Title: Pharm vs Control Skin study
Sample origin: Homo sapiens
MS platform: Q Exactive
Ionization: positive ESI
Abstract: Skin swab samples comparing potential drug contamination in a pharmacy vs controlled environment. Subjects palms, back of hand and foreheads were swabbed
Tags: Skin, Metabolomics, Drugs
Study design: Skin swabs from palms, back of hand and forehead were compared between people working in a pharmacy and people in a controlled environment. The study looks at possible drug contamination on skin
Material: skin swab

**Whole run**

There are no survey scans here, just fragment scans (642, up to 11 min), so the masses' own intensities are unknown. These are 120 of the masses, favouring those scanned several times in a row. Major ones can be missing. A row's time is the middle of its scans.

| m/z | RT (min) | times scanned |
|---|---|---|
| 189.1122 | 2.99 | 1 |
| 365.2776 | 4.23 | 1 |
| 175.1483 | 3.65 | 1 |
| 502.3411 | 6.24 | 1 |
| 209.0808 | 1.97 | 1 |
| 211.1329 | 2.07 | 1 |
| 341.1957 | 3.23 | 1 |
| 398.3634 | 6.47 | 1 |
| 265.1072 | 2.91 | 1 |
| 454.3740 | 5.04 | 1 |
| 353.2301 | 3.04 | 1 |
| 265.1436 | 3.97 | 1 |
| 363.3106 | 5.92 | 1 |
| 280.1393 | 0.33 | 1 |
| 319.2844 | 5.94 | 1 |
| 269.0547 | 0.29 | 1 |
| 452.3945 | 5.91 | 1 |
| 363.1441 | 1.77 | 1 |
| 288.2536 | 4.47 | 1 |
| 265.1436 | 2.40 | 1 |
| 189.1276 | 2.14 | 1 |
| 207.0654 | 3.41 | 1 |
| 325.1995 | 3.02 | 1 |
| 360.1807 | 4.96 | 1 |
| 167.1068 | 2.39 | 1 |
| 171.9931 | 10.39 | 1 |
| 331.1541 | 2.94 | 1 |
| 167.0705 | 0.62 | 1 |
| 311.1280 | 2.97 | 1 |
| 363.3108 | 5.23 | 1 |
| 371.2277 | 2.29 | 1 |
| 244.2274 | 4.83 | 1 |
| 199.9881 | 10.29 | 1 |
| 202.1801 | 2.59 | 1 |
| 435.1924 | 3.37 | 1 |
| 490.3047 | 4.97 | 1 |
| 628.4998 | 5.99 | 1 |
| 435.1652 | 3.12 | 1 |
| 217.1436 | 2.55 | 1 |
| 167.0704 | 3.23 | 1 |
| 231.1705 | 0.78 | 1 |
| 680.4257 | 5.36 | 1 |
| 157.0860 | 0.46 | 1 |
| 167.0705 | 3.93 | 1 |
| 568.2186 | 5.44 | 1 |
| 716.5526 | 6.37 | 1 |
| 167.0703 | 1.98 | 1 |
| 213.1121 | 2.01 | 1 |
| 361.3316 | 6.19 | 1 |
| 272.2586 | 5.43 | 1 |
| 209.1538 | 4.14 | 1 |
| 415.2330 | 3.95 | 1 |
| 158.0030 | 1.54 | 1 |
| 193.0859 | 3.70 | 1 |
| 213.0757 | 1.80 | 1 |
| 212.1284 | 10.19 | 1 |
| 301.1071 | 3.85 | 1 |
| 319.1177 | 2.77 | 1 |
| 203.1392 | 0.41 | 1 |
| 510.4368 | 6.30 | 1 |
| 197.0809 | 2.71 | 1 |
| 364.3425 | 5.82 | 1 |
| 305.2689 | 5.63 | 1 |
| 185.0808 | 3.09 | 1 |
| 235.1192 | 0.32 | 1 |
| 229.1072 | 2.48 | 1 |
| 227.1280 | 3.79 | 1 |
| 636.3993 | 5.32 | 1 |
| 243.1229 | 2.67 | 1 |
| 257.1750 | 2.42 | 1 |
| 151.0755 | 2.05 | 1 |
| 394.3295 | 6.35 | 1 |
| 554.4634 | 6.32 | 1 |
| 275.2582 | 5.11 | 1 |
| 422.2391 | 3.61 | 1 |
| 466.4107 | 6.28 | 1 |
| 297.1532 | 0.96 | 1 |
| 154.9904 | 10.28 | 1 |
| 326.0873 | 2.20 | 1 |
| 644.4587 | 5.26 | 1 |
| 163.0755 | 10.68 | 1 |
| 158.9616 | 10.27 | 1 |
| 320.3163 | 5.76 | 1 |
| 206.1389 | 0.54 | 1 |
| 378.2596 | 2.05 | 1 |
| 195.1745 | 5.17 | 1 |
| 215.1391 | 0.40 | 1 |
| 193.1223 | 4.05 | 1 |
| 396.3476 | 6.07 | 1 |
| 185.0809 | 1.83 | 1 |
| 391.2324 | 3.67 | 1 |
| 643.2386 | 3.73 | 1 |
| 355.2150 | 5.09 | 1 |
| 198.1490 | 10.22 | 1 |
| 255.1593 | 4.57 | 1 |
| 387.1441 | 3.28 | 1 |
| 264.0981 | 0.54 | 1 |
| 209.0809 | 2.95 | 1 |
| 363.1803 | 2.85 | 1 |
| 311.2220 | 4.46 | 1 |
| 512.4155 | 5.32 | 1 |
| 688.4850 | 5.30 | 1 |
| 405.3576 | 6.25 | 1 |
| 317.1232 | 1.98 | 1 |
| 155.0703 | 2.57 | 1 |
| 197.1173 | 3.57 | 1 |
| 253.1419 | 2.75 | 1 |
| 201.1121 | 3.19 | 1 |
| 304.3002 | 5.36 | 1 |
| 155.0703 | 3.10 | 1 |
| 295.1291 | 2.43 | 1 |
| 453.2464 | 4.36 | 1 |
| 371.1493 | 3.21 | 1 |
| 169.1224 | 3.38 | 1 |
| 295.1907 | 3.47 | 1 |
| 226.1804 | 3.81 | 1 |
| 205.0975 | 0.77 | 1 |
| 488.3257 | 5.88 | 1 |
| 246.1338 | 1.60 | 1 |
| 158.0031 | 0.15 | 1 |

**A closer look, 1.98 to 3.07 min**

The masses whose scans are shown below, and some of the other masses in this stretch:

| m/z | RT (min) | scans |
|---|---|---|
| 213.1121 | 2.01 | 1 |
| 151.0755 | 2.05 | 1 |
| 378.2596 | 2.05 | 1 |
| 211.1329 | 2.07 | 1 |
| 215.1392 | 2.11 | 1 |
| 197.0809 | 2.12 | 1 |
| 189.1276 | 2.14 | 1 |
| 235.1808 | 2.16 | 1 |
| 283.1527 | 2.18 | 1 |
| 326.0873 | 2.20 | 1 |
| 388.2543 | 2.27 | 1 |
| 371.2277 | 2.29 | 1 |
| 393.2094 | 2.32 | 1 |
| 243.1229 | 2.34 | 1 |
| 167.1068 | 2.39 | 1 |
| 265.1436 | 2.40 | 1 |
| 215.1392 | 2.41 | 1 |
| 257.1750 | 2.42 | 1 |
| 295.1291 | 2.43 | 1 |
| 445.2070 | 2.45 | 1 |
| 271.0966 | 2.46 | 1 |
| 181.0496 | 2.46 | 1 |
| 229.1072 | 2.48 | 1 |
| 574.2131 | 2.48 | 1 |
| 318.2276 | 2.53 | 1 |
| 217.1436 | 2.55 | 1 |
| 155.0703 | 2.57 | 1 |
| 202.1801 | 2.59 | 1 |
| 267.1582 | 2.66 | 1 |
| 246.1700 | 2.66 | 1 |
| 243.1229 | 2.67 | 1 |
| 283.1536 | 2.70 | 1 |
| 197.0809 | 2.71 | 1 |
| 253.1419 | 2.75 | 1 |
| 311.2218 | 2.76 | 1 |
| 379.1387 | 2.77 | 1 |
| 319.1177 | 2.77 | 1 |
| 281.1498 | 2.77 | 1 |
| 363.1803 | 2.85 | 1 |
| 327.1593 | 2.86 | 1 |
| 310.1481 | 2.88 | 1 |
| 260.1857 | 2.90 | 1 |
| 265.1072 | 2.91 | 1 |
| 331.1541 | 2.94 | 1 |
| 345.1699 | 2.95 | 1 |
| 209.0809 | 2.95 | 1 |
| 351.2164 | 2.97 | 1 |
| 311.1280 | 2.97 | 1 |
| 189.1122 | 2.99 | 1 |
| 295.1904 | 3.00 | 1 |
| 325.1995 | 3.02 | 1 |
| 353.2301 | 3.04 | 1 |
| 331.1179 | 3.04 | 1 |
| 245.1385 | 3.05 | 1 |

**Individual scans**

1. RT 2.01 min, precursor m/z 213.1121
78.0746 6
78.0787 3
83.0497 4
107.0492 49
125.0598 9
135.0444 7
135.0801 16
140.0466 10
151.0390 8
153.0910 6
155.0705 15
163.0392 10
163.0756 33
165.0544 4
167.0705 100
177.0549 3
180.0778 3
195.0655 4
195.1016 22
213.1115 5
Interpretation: [M+H]+ of C11H16O4; best candidate, uncertain: 4-(3-hydroxypropyl)-2,6-dimethoxyphenol, COc1cc(CCCO)cc(OC)c1O. Confidence 0.64. Class: Phenols.
Assigned peaks:
  m/z 213.1115 precursor
  m/z 195.1016 C11H15O3+ (loss of H2O)
  m/z 167.0705 C9H11O3+ (loss of C2H6O)
  m/z 163.0756 C10H11O2+
  m/z 155.0705 C8H11O3+ (loss of C3H6O)
  m/z 153.0910 C9H13O2+ (loss of C2H4O2)
  m/z 151.0390 C8H7O3+
  m/z 140.0466 C7H8O3+•
  m/z 135.0801 C9H11O+ (loss of C2H6O3)
  m/z 135.0444 C8H7O2+
  m/z 125.0598 C7H9O2+ (loss of C4H8O2)
  m/z 107.0492 C7H7O+
Possible structures for C11H16O4 [M+H]+ (probability):
  4-(3-hydroxypropyl)-2,6-dimethoxyphenol, COc1cc(CCCO)cc(OC)c1O 0.64
  something else 0.36

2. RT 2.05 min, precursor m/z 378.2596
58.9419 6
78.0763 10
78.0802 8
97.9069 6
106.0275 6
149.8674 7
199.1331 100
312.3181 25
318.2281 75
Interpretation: Ranked ion formulas (unconfirmed): C17H36N3O6+, score 0.08.

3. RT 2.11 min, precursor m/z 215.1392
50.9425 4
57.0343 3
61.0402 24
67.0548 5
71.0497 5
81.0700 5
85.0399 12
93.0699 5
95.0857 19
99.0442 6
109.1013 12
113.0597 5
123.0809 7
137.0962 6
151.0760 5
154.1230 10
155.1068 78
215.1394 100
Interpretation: [M+H]+ of C10H18N2O3; best candidate, uncertain: Dethiobiotin, CC1NC(=O)NC1CCCCCC(=O)O. Confidence 0.58.
Assigned peaks:
  m/z 215.1394 precursor
  m/z 155.1068 C9H15O2+ (loss of CH4N2O)
  m/z 154.1230 C9H16NO+ (loss of CH3NO2)
  m/z 151.0760 C9H11O2+
  m/z 137.0962 C9H13O+ (loss of CH6N2O2)
  m/z 123.0809 C8H11O+ (loss of C2H8N2O2)
  m/z 113.0597 C6H9O2+
  m/z 109.1013 C8H13+
  m/z 99.0442 C5H7O2+
  m/z 95.0857 C7H11+
  m/z 93.0699 C7H9+
  m/z 85.0399 C3H5N2O+
  m/z 81.0700 C6H9+
  m/z 71.0497 C4H7O+
  m/z 67.0548 C5H7+
  m/z 57.0343 C3H5O+
Possible structures for C10H18N2O3 [M+H]+ (probability):
  Dethiobiotin, CC1NC(=O)NC1CCCCCC(=O)O 0.58
  something else 0.42

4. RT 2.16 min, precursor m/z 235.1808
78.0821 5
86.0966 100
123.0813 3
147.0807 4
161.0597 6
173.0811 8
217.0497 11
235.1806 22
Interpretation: Ion C14H23N2O+, likely [M+H]+ of C14H22N2O; structure open. Confidence 0.95.
Assigned peaks:
  m/z 235.1806 precursor
  m/z 86.0966 C5H12N+

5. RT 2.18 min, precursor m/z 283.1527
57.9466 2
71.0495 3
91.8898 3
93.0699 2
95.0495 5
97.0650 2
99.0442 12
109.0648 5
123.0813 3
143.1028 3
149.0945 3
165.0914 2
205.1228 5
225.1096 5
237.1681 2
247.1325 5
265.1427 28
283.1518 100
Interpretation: Ion C13H24NaO5+, likely [M+Na]+ of C13H24O5; structure open.

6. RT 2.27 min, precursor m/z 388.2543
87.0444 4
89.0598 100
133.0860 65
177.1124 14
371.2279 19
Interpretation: [M+NH4]+ of C16H34O9: Octaethylene glycol, OCCOCCOCCOCCOCCOCCOCCOCCO. Confidence 0.90. Class: Organooxygen compounds.
Assigned peaks:
  m/z 371.2279 C16H35O9+ (loss of NH3)
  m/z 177.1124 C8H17O4+ from *CCOCCOCCOCCO
  m/z 133.0860 C6H13O3+ from *CCOCCOCCO
  m/z 89.0598 C4H9O2+ from *CCOCCO
Possible structures for C16H34O9 [M+NH4]+ (probability):
  Octaethylene glycol, OCCOCCOCCOCCOCCOCCOCCOCCO 0.90
  something else 0.10

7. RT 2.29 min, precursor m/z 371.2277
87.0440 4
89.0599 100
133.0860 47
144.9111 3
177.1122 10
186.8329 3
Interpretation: Elutes with scan 6, and the two masses fit one molecule, C16H34O9, as [M+NH4]+ there and [M+H]+ here. That would make the ion C16H35O9+.
Assigned peaks:
  m/z 177.1122 C8H17O4+
  m/z 133.0860 C6H13O3+
  m/z 89.0599 C4H9O2+

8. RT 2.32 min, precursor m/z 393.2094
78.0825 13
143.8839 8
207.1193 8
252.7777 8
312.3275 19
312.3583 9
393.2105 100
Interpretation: Appears at about the same time as scan 6, and the two masses fit one molecule, C16H34O9, as [M+NH4]+ there and [M+Na]+ here. That would make the ion C16H34NaO9+.

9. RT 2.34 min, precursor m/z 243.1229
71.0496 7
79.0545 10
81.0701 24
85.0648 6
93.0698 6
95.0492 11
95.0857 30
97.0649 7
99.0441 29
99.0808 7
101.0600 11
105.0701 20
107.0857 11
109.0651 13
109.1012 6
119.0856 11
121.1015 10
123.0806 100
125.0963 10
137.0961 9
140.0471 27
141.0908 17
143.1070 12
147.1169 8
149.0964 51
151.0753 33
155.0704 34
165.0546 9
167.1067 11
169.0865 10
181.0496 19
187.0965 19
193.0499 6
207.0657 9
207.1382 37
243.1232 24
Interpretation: Ion C12H19O5+, likely [M+H]+ of C12H18O5; structure open. Confidence 0.85.
Assigned peaks:
  m/z 243.1232 precursor
  m/z 187.0965 C9H15O4+ (loss of C3H4O)
  m/z 181.0496 C9H9O4+
  m/z 169.0865 C9H13O3+ (loss of C3H6O2)
  m/z 167.1067 C10H15O2+ (loss of C2H4O3)
  m/z 165.0546 C9H9O3+
  m/z 155.0704 C8H11O3+ (loss of C4H8O2)
  m/z 151.0753 C9H11O2+ (loss of C3H8O3)
  m/z 149.0964 C10H13O+ (loss of C2H6O4)
  m/z 147.1169 C11H15+ (loss of CH4O5)
  m/z 143.1070 C8H15O2+
  m/z 141.0908 C8H13O2+
  m/z 140.0471 C7H8O3+•
  m/z 137.0961 C9H13O+
  m/z 125.0963 C8H13O+
  m/z 123.0806 C8H11O+
  m/z 121.1015 C9H13+
  m/z 119.0856 C9H11+
  m/z 109.1012 C8H13+
  m/z 109.0651 C7H9O+
  m/z 107.0857 C8H11+
  m/z 105.0701 C8H9+
  m/z 101.0600 C5H9O2+
  m/z 99.0808 C6H11O+
  m/z 99.0441 C5H7O2+
  m/z 97.0649 C6H9O+
  m/z 95.0857 C7H11+
  m/z 95.0492 C6H7O+
  m/z 93.0698 C7H9+
  m/z 85.0648 C5H9O+
  m/z 81.0701 C6H9+
  m/z 79.0545 C6H7+
  m/z 71.0496 C4H7O+

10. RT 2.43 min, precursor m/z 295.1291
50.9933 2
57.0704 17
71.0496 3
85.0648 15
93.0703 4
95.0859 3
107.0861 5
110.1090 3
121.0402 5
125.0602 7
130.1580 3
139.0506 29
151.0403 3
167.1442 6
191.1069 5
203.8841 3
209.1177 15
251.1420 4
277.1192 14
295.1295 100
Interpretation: Ion C14H19N2O5+, likely [M+H]+ of C14H18N2O5; structure open. Confidence 0.75.
Assigned peaks:
  m/z 295.1295 precursor
  m/z 277.1192 C14H17N2O4+ (loss of H2O)
  m/z 209.1177 C12H17O3+ (loss of C2H2N2O2)
  m/z 191.1069 C12H15O2+
  m/z 167.1442 C11H19O+
  m/z 139.0506 C6H7N2O2+
  m/z 125.0602 C7H9O2+
  m/z 121.0402 C6H5N2O+
  m/z 107.0861 C8H11+
  m/z 95.0859 C7H11+
  m/z 93.0703 C7H9+
  m/z 85.0648 C5H9O+
  m/z 71.0496 C4H7O+
  m/z 57.0704 C4H9+

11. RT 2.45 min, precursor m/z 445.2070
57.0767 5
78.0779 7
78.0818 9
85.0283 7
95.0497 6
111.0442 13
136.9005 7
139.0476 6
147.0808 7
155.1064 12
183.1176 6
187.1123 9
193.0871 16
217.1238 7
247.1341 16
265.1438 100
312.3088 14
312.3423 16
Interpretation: [M+H]+ of C21H32O10; probably dihydrophaseic acid 4-O-glucoside, CC(C=CC1(O)C2(C)COC1(C)CC(OC1OC(CO)C(O)C(O)C1O)C2)=CC(=O)O or a near isomer. Confidence 0.77.
Assigned peaks:
  m/z 265.1438 C15H21O4+
  m/z 247.1341 C15H19O3+
  m/z 193.0871 C11H13O3+
  m/z 187.1123 C13H15O+
  m/z 183.1176 C14H15+
  m/z 155.1064 C9H15O2+
  m/z 147.0808 C10H11O+
  m/z 111.0442 C6H7O2+
  m/z 95.0497 C6H7O+
  m/z 85.0283 C4H5O2+

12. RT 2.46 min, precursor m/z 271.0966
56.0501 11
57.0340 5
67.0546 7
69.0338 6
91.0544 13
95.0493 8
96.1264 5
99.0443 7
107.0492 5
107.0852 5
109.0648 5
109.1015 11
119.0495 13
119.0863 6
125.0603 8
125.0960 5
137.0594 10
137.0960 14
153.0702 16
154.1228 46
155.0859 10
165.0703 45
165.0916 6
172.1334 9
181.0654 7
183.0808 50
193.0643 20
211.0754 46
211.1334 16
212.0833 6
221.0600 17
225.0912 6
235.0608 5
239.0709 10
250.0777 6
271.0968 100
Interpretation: Ion C16H15O4+, likely [M+H]+ of C16H14O4; structure open. Confidence 0.88.
Assigned peaks:
  m/z 271.0968 precursor
  m/z 239.0709 C15H11O3+ (loss of CH4O)
  m/z 225.0912 C15H13O2+ (loss of CH2O2)
  m/z 221.0600 C15H9O2+
  m/z 212.0833 C14H12O2+•
  m/z 211.0754 C14H11O2+ (loss of C2H4O2)
  m/z 193.0643 C14H9O+ (loss of C2H6O3)
  m/z 183.0808 C13H11O+ (loss of C3H4O3)
  m/z 181.0654 C13H9O+ (loss of C3H6O3)
  m/z 165.0703 C13H9+
  m/z 155.0859 C12H11+
  m/z 153.0702 C12H9+
  m/z 137.0594 C8H9O2+
  m/z 125.0603 C7H9O2+
  m/z 119.0863 C9H11+
  m/z 119.0495 C8H7O+
  m/z 109.0648 C7H9O+
  m/z 107.0852 C8H11+
  m/z 107.0492 C7H7O+
  m/z 99.0443 C5H7O2+
  m/z 95.0493 C6H7O+
  m/z 91.0544 C7H7+
  m/z 69.0338 C4H5O+
  m/z 67.0546 C5H7+
  m/z 57.0340 C3H5O+
Possible structures for C16H14O4 [M+H]+ (probability):
  COc1cc(C=Cc2ccc(O)c(C=O)c2)ccc1O 0.12
  COc1cc(C=Cc2ccc(O)cc2)cc(C=O)c1O (in silico) 0.05
  something else 0.83

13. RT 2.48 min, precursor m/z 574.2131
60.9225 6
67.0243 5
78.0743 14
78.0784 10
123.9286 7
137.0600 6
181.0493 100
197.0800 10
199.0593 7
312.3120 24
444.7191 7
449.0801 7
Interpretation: Ion C25H36NO14+, likely [M+NH4]+ of C25H32O14; structure open. Confidence 0.92. Class: Tannins. This scan alone may not settle the call.
Assigned peaks:
  m/z 181.0493 C9H9O4+
  m/z 137.0600 C8H9O2+

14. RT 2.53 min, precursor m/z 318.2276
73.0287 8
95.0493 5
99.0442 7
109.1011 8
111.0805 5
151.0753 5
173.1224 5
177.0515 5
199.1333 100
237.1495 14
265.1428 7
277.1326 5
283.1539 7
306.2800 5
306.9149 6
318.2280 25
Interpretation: Ion formula probably C16H32NO5+. The call may need more than this one scan. Confidence 0.73.
Assigned peaks:
  m/z 318.2280 precursor
  m/z 237.1495 C14H21O3+
  m/z 199.1333 C11H19O3+
  m/z 151.0753 C9H11O2+
  m/z 111.0805 C7H11O+
  m/z 109.1011 C8H13+
  m/z 99.0442 C5H7O2+
  m/z 95.0493 C6H7O+
  m/z 73.0287 C3H5O2+

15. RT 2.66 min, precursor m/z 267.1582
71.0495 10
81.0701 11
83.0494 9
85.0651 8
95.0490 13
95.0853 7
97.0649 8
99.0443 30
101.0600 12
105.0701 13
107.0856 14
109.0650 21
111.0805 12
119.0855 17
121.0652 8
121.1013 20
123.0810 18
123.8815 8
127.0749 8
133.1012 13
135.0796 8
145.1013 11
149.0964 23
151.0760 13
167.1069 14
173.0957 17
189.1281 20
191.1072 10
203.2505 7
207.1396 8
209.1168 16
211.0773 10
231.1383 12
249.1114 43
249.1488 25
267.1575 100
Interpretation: Precursor loses H2O to 249.1488, 2 H2O to 231.1383, C6H10O4 to 121.1013. Low-mass fragments fit 167.1069 C10H15O2+, 151.0760 C9H11O2+, 149.0964 C10H13O+, 145.1013 C11H13+, 133.1012 C10H13+, 123.0810 C8H11O+, 121.1013 C9H13+, 121.0652 C8H9O+, 119.0855 C9H11+, 111.0805 C7H11O+, 109.0650 C7H9O+, 107.0856 C8H11+, 105.0701 C8H9+, 101.0600 C5H9O2+, 99.0443 C5H7O2+, 97.0649 C6H9O+, 95.0853 C7H11+, 95.0490 C6H7O+, 85.0651 C5H9O+, 83.0494 C5H7O+, 81.0701 C6H9+, 71.0495 C4H7O+.

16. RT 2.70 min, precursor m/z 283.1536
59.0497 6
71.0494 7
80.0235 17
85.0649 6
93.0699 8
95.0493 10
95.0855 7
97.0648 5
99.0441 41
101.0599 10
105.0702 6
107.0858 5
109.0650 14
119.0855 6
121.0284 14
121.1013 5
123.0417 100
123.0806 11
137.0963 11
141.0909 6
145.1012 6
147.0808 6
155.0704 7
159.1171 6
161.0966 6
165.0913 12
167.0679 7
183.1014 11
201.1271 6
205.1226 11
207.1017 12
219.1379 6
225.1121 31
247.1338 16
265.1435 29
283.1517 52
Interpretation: Precursor loses H2O to 265.1435, 2 H2O to 247.1338, C6H10O4 to 137.0963. Low-mass fragments fit 165.0913 C10H13O2+, 159.1171 C12H15+, 155.0704 C8H11O3+, 145.1012 C11H13+, 141.0909 C8H13O2+, 137.0963 C9H13O+, 123.0806 C8H11O+, 121.1013 C9H13+, 119.0855 C9H11+, 109.0650 C7H9O+, 107.0858 C8H11+, 105.0702 C8H9+, 101.0599 C5H9O2+, 99.0441 C5H7O2+, 97.0648 C6H9O+, 95.0855 C7H11+, 95.0493 C6H7O+, 93.0699 C7H9+, 85.0649 C5H9O+, 71.0494 C4H7O+, 59.0497 C3H7O+.

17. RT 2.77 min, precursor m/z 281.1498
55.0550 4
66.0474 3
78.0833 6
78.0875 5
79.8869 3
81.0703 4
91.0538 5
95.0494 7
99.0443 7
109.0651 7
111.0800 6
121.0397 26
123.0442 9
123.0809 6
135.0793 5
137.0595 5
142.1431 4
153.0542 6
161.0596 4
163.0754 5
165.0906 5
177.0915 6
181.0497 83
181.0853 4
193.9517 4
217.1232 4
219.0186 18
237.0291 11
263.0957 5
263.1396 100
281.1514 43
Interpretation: Ion C14H21N2O4+, likely [M+H]+ of C14H20N2O4; structure open. Confidence 0.89.
Assigned peaks:
  m/z 281.1514 precursor
  m/z 263.1396 C14H19N2O3+ (loss of H2O)
  m/z 181.0853 C10H13O3+
  m/z 181.0497 C9H9O4+
  m/z 177.0915 C11H13O2+
  m/z 165.0906 C10H13O2+
  m/z 163.0754 C10H11O2+
  m/z 161.0596 C10H9O2+
  m/z 153.0542 C8H9O3+
  m/z 137.0595 C8H9O2+
  m/z 123.0809 C8H11O+
  m/z 123.0442 C7H7O2+
  m/z 121.0397 C6H5N2O+
  m/z 111.0800 C7H11O+
  m/z 109.0651 C7H9O+
  m/z 99.0443 C5H7O2+
  m/z 95.0494 C6H7O+
  m/z 91.0538 C7H7+
  m/z 55.0550 C4H7+

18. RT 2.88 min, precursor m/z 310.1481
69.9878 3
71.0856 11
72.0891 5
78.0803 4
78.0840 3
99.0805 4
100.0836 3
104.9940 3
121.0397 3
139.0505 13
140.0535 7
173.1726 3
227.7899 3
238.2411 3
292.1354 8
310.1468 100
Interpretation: Ion formula C15H21N2O5+; adduct and structure open. What was isolated is the M+1 isotope of that ion.

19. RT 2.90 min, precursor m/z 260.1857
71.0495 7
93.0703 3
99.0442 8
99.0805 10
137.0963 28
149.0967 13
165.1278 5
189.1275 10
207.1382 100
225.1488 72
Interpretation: Ion C13H26NO4+, likely [M+NH4]+ of C13H22O4; structure open. Confidence 0.97.
Assigned peaks:
  m/z 225.1488 C13H21O3+ (loss of H2O + NH3)
  m/z 207.1382 C13H19O2+ (loss of 2 H2O + NH3)
  m/z 189.1275 C13H17O+
  m/z 165.1278 C11H17O+
  m/z 149.0967 C10H13O+
  m/z 137.0963 C9H13O+
  m/z 99.0805 C6H11O+
  m/z 99.0442 C5H7O2+
  m/z 71.0495 C4H7O+

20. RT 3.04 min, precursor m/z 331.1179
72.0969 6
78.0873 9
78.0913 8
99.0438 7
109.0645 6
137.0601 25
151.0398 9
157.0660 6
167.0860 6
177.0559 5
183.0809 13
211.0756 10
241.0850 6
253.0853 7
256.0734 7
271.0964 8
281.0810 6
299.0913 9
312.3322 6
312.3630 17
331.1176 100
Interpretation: Ion formula probably C18H19O6+. Confidence 0.79.
Assigned peaks:
  m/z 331.1176 precursor
  m/z 299.0913 C17H15O5+ (loss of CH4O)
  m/z 281.0810 C17H13O4+
  m/z 271.0964 C16H15O4+ (loss of C2H4O2)
  m/z 256.0734 C15H12O4+•
  m/z 211.0756 C14H11O2+
  m/z 183.0809 C13H11O+
  m/z 167.0860 C13H11+
  m/z 151.0398 C8H7O3+
  m/z 137.0601 C8H9O2+
  m/z 109.0645 C7H9O+
  m/z 99.0438 C5H7O2+

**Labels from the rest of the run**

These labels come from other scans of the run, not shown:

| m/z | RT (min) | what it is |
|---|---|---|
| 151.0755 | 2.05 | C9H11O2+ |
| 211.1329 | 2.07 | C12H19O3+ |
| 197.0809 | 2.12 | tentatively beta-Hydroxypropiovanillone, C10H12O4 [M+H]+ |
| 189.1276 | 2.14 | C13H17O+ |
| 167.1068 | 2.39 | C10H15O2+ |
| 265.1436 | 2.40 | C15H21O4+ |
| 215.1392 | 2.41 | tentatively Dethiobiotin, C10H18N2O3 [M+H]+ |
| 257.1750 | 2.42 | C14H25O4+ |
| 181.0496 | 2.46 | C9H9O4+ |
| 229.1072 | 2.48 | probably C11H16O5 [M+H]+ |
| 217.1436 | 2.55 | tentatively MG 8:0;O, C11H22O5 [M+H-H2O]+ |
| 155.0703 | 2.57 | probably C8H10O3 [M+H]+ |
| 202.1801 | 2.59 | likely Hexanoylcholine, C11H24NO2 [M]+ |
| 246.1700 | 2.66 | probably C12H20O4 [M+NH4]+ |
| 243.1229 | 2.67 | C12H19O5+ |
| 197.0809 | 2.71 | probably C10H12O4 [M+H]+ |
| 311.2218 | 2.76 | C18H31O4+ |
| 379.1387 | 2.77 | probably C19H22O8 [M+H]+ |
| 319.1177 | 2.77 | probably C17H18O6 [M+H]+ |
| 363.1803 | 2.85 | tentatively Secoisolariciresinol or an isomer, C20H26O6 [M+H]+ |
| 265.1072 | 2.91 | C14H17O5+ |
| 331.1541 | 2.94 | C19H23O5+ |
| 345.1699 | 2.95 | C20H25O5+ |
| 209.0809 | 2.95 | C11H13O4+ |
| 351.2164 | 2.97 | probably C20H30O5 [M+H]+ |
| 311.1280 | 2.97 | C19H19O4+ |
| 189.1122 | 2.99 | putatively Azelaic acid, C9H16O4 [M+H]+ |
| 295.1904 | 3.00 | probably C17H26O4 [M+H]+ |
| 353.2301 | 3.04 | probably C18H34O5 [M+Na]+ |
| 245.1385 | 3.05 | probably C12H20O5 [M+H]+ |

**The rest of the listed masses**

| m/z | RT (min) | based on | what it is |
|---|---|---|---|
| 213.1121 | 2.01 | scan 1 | tentatively 4-(3-hydroxypropyl)-2,6-dimethoxyphenol, C11H16O4 [M+H]+ |
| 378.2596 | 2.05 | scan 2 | unknown |
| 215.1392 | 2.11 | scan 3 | tentatively Dethiobiotin, C10H18N2O3 [M+H]+ |
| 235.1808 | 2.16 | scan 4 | probably C14H22N2O [M+H]+ |
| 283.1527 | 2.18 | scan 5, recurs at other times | probably C13H24O5 [M+Na]+ (perhaps background, or a peak's tail) |
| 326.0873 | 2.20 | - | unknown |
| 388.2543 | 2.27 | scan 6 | Octaethylene glycol, C16H34O9 [M+NH4]+, usually a lab contaminant |
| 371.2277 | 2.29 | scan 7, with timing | probably [M+H]+ of the molecule that gives 388.2543 (Octaethylene glycol), usually a lab contaminant |
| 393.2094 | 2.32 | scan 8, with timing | probably [M+Na]+ of the molecule that gives 388.2543 (Octaethylene glycol), usually a lab contaminant |
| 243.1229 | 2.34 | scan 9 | probably C12H18O5 [M+H]+ |
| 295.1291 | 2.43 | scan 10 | probably C14H18N2O5 [M+H]+ |
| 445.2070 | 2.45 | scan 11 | likely dihydrophaseic acid 4-O-glucoside or an isomer, C21H32O10 [M+H]+ |
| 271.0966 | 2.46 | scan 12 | probably C16H14O4 [M+H]+ |
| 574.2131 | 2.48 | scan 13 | probably C25H32O14 [M+NH4]+ |
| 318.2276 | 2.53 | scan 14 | tentatively C16H32NO5+ |
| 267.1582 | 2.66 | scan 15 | unknown |
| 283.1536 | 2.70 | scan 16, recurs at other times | unknown (perhaps background, or a peak's tail) |
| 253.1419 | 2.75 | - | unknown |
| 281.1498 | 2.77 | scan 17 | probably C14H20N2O4 [M+H]+ |
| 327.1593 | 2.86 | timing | probably [M+H-2H2O]+ of the molecule that gives 363.1803 (tentatively Secoisolariciresinol or an isomer) |
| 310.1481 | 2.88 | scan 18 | perhaps an isotope peak of C15H21N2O5+ |
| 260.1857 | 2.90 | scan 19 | probably C13H22O4 [M+NH4]+ |
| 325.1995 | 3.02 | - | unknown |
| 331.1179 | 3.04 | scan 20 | tentatively C18H19O6+ |

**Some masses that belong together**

- At 2.27 min, 3 masses probably come from one molecule, Octaethylene glycol (C16H34O9), usually a lab contaminant: 388.2543 [M+NH4]+, 371.2277 [M+H]+ and 393.2094 [M+Na]+.
- At 2.85 min, 2 masses probably come from one molecule, tentatively Secoisolariciresinol or an isomer (C20H26O6): 363.1803 [M+H]+ and 327.1593 [M+H-2H2O]+.